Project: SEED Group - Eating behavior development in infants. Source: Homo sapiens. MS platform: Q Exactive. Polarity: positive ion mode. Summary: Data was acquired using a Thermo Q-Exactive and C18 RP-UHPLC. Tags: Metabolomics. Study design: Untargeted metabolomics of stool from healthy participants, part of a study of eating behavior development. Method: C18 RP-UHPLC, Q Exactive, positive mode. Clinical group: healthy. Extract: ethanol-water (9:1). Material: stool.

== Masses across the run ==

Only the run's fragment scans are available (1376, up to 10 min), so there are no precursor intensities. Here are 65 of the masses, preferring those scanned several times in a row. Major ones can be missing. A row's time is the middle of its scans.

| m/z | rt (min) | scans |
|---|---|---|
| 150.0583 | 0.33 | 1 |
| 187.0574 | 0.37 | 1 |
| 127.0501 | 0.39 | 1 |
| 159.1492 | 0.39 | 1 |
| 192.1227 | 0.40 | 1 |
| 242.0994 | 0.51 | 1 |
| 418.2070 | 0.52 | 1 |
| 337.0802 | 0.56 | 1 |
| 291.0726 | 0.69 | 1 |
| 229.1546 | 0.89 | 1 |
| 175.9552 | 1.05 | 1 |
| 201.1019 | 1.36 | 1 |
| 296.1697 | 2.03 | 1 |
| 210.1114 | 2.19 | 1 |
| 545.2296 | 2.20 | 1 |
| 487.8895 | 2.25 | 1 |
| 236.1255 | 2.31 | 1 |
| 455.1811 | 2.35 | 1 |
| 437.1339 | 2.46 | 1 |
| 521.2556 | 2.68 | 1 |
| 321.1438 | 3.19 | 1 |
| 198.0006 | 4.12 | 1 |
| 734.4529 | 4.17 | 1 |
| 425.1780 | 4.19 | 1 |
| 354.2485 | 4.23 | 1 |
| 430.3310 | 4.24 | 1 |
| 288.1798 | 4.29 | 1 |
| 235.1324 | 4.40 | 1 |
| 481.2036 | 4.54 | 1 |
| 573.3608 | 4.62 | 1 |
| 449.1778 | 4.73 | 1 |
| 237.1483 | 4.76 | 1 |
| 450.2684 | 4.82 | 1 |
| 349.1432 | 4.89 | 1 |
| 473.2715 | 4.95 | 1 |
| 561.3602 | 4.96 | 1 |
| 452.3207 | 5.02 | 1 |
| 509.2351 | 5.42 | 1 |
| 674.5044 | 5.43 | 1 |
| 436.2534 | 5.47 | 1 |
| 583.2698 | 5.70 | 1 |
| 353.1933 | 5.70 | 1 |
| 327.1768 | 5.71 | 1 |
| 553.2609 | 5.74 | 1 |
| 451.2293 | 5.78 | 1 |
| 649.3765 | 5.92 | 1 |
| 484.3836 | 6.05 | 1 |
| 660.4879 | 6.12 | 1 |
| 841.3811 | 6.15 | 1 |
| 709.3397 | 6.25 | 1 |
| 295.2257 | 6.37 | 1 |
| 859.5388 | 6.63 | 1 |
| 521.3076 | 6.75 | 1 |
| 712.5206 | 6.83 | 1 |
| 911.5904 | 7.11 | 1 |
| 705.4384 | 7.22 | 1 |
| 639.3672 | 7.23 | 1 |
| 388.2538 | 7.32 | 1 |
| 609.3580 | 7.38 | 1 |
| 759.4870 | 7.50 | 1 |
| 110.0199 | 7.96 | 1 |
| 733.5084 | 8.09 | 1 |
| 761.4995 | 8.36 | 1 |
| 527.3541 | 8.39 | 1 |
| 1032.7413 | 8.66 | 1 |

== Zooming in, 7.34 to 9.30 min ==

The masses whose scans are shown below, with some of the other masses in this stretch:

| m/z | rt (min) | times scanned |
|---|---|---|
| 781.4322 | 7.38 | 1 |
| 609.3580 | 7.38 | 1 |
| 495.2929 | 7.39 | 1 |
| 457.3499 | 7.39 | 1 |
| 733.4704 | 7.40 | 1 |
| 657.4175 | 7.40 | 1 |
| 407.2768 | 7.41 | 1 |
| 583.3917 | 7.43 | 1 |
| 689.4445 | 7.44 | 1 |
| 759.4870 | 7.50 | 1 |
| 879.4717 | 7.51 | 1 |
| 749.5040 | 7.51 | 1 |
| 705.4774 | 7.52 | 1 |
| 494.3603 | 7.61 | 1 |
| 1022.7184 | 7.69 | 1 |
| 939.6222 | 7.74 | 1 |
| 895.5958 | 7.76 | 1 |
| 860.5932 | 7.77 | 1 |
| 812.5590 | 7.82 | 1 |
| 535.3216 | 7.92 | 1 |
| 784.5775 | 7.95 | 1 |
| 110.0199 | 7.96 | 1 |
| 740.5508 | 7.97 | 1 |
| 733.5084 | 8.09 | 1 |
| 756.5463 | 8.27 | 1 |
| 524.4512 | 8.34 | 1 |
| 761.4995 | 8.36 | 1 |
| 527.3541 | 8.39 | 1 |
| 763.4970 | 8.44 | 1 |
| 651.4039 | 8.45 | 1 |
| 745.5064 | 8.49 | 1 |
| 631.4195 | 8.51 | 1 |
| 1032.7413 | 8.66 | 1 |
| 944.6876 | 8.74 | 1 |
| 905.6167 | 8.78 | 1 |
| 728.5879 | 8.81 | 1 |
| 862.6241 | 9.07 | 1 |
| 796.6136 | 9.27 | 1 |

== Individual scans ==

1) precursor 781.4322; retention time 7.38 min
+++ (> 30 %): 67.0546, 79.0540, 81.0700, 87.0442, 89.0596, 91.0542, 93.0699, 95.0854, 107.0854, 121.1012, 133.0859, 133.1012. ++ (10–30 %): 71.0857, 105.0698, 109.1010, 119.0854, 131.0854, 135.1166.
Low-mass fragments fit 135.1166 C10H15+, 131.0854 C10H11+, 121.1012 C9H13+, 119.0854 C9H11+, 109.1010 C8H13+, 107.0854 C8H11+, 105.0698 C8H9+, 95.0854 C7H11+, 93.0699 C7H9+, 91.0542 C7H7+, 89.0596 C4H9O2+, 87.0442 C4H7O2+, 81.0700 C6H9+, 79.0540 C6H7+, 71.0857 C5H11+, 67.0546 C5H7+. Commonly read as 91.0542 (benzyl or tropylium), 89.0596 (polyethylene glycol unit), though other structures fit.

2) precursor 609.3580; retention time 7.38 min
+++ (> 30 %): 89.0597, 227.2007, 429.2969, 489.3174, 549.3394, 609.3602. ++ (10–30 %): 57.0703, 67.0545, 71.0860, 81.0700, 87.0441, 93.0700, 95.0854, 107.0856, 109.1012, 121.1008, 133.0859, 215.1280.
Precursor loses C6H12O6 to 429.2969. Low-mass fragments fit 121.1008 C9H13+, 109.1012 C8H13+, 107.0856 C8H11+, 95.0854 C7H11+, 93.0700 C7H9+, 89.0597 C4H9O2+, 87.0441 C4H7O2+, 81.0700 C6H9+, 71.0860 C5H11+, 67.0545 C5H7+, 57.0703 C4H9+. Commonly read as 89.0597 (polyethylene glycol unit), though other structures fit. Formula candidates: C28H53N2O12+, score 0.12.

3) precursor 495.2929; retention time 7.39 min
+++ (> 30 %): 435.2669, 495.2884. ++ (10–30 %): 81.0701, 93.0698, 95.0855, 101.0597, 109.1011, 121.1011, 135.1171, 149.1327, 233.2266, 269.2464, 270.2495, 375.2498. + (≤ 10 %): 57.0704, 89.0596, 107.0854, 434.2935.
Low-mass fragments fit 149.1327 C11H17+, 135.1171 C10H15+, 121.1011 C9H13+, 109.1011 C8H13+, 107.0854 C8H11+, 101.0597 C5H9O2+, 95.0855 C7H11+, 93.0698 C7H9+, 89.0596 C4H9O2+, 81.0701 C6H9+, 57.0704 C4H9+. Commonly read as 89.0596 (polyethylene glycol unit), though other structures fit.

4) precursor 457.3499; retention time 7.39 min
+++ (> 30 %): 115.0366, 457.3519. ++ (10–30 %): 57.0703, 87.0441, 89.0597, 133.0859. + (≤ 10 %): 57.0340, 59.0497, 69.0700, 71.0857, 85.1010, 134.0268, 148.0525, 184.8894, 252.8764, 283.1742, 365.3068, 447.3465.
Ion formula probably C24H50NaO6+.
Peak formulas, by exact mass: 57.0340 = C3H5O+ | 57.0703 = C4H9+ | 59.0497 = C3H7O+ | 69.0700 = C5H9+ | 71.0857 = C5H11+ | 85.1010 = C6H13+ | 87.0441 = C4H7O2+ | 115.0366 = C3H8NaO3+ | 457.3519 = C24H50NaO6+ precursor

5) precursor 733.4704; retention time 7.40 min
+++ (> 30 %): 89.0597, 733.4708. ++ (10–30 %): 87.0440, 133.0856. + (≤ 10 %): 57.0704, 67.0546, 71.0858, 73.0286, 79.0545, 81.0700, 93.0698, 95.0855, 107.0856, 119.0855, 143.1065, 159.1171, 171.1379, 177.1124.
Ion C36H70NaO13+, likely [M+Na]+ of C36H70O13; structure open. Another ion of the same compound would help confirm this.
Peak formulas, by exact mass: 57.0704 = C4H9+ | 67.0546 = C5H7+ | 71.0858 = C5H11+ | 73.0286 = C3H5O2+ | 79.0545 = C6H7+ | 81.0700 = C6H9+ | 87.0440 = C4H7O2+ | 89.0597 = C4H9O2+ | 93.0698 = C7H9+ | 95.0855 = C7H11+ | 107.0856 = C8H11+ | 119.0855 = C9H11+ | 143.1065 = C8H15O2+ | 159.1171 = C12H15+ | 171.1379 = C10H19O2+ | 177.1124 = C8H17O4+ | 733.4708 = C36H70NaO13+ precursor

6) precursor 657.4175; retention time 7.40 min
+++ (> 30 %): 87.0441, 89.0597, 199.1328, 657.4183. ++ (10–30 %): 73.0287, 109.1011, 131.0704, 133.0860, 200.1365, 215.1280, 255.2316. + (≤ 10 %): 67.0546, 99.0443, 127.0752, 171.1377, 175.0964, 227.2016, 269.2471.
Ion C33H62NaO11+, likely [M+Na]+ of C33H62O11; structure open. Another ion of the same compound would help confirm this.
Peak formulas, by exact mass: 67.0546 = C5H7+ | 73.0287 = C3H5O2+ | 87.0441 = C4H7O2+ | 89.0597 = C4H9O2+ | 99.0443 = C5H7O2+ | 109.1011 = C8H13+ | 127.0752 = C7H11O2+ | 131.0704 = C6H11O3+ | 171.1377 = C10H19O2+ | 175.0964 = C8H15O4+ | 199.1328 = C11H19O3+ | 215.1280 = C11H19O4+ | 227.2016 = C14H27O2+ | 255.2316 = C16H31O2+ | 269.2471 = C17H33O2+ | 657.4183 = C33H62NaO11+ precursor

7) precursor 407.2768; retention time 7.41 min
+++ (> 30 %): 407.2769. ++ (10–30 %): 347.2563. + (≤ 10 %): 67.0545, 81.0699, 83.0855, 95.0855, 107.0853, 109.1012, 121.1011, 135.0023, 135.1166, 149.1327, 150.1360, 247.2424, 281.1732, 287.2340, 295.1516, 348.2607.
Ion C22H40NaO5+, likely [M+Na]+ of C22H40O5; structure open.
Peak formulas, by exact mass: 67.0545 = C5H7+ | 81.0699 = C6H9+ | 83.0855 = C6H11+ | 95.0855 = C7H11+ | 107.0853 = C8H11+ | 109.1012 = C8H13+ | 121.1011 = C9H13+ | 135.1166 = C10H15+ | 149.1327 = C11H17+ | 247.2424 = C18H31+ | 287.2340 = C18H32NaO+ | 295.1516 = C14H24NaO5+ | 347.2563 = C20H36NaO3+ | 407.2769 = C22H40NaO5+ precursor

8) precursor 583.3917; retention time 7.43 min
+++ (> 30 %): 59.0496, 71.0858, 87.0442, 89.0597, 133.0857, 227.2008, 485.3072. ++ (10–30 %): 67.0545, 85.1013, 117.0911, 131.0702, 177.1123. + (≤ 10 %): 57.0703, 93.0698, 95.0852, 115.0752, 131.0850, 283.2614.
Low-mass fragments fit 131.0850 C10H11+, 131.0702 C6H11O3+, 117.0911 C6H13O2+, 115.0752 C6H11O2+, 95.0852 C7H11+, 93.0698 C7H9+, 89.0597 C4H9O2+, 87.0442 C4H7O2+, 85.1013 C6H13+, 71.0858 C5H11+, 67.0545 C5H7+, 59.0496 C3H7O+, 57.0703 C4H9+. Commonly read as 89.0597 (polyethylene glycol unit), though other structures fit.

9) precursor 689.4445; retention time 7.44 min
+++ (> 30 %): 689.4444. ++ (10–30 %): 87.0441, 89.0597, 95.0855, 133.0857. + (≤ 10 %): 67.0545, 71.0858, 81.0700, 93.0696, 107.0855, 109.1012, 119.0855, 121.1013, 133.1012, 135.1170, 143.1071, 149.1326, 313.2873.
Ion formula probably C34H66NaO12+.
Peak formulas, by exact mass: 67.0545 = C5H7+ | 71.0858 = C5H11+ | 81.0700 = C6H9+ | 87.0441 = C4H7O2+ | 89.0597 = C4H9O2+ | 93.0696 = C7H9+ | 95.0855 = C7H11+ | 107.0855 = C8H11+ | 109.1012 = C8H13+ | 119.0855 = C9H11+ | 121.1013 = C9H13+ | 135.1170 = C10H15+ | 143.1071 = C8H15O2+ | 149.1326 = C11H17+ | 689.4444 = C34H66NaO12+ precursor

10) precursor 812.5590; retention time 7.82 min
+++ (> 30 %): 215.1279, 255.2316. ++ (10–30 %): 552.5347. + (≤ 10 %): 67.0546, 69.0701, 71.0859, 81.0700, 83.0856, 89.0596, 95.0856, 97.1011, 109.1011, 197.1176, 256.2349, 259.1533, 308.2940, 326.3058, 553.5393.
Low-mass fragments fit 97.1011 C7H13+, 95.0856 C7H11+, 89.0596 C4H9O2+, 81.0700 C6H9+.

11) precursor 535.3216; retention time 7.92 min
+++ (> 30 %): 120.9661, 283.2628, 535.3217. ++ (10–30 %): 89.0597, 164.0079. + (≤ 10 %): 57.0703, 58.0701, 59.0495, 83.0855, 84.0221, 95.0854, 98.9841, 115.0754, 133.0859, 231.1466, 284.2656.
Ion formula probably C28H48NaO8+. A better scan would help confirm this.
Peak formulas, by exact mass: 57.0703 = C4H9+ | 59.0495 = C3H7O+ | 83.0855 = C6H11+ | 95.0854 = C7H11+ | 115.0754 = C6H11O2+ | 164.0079 = C6H5NaO4+• | 283.2628 = C18H35O2+ | 535.3217 = C28H48NaO8+ precursor

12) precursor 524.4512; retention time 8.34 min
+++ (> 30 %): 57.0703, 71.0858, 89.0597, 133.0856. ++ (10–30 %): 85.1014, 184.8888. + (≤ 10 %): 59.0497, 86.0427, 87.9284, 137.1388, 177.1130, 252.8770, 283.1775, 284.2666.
Ion C28H62NO7+, likely [M+NH4]+ of C28H58O7; structure open.
Peak formulas, by exact mass: 57.0703 = C4H9+ | 59.0497 = C3H7O+ | 71.0858 = C5H11+ | 85.1014 = C6H13+
Structure candidates for C28H58O7 [M+NH4]+, most likely first: CCCCCCCCCCCCCCCCOCCOCCOCCOCCOCCOCCO 0.49 | something else 0.51

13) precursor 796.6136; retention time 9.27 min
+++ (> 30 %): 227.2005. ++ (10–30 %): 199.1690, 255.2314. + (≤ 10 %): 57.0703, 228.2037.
Ion C42H86NO12+, likely [M+NH4]+ of C42H82O12; structure open.
Peak formulas, by exact mass: 199.1690 = C12H23O2+ | 227.2005 = C14H27O2+ | 255.2314 = C16H31O2+
Structure candidates for C42H82O12 [M+NH4]+, most likely first: CCCCCCCCCCCC(=O)OCCOCCOCCOCCOCCOCCOCCOCCOCCOC(=O)CCCCCCCCCCC 0.44 | CCCCCCCCCCCCCC(=O)OCCOCCOCCOCCOCCOCCOCCOCCOCCOC(=O)CCCCCCCCC (in silico) 0.06 | something else 0.50

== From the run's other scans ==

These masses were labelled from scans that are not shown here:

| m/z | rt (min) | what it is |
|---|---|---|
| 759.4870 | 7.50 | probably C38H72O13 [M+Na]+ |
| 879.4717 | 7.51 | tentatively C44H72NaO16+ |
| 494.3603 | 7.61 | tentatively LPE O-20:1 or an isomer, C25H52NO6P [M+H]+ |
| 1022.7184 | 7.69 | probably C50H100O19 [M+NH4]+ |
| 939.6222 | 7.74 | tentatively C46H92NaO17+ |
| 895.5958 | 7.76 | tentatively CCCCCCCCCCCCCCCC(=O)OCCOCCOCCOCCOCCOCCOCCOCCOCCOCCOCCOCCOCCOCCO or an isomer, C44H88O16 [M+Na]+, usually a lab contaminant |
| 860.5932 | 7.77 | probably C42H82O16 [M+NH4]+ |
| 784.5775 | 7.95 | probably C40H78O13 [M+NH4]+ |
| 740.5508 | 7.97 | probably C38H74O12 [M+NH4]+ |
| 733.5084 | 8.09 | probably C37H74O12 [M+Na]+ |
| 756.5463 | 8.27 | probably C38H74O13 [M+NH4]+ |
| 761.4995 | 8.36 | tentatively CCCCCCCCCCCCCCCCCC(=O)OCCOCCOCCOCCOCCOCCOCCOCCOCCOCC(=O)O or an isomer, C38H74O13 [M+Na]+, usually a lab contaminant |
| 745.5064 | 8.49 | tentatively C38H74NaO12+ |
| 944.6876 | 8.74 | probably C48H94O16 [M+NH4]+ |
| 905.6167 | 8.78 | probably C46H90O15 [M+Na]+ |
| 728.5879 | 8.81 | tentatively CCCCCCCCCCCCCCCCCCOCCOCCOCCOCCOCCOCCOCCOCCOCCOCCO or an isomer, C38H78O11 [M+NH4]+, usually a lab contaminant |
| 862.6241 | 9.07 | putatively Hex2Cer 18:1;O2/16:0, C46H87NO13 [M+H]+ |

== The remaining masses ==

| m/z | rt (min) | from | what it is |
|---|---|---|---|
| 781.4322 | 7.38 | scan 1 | unlabelled |
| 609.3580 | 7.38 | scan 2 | unlabelled |
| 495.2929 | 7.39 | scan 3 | unlabelled |
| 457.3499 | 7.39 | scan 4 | tentatively C24H50NaO6+ |
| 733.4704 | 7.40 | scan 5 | probably C36H70O13 [M+Na]+ |
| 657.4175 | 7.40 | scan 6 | probably C33H62O11 [M+Na]+ |
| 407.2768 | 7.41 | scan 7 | probably C22H40O5 [M+Na]+ |
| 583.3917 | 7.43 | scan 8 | unlabelled |
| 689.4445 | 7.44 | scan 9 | tentatively C34H66NaO12+ |
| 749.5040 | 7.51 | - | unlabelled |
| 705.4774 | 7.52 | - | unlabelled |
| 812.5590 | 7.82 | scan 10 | unlabelled |
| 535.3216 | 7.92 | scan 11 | tentatively C28H48NaO8+ |
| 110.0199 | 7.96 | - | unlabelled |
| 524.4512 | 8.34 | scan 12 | probably C28H58O7 [M+NH4]+ |
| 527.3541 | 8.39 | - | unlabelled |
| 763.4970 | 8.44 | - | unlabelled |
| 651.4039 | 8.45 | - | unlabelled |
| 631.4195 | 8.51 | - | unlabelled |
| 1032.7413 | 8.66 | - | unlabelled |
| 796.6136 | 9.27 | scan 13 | probably C42H82O12 [M+NH4]+ |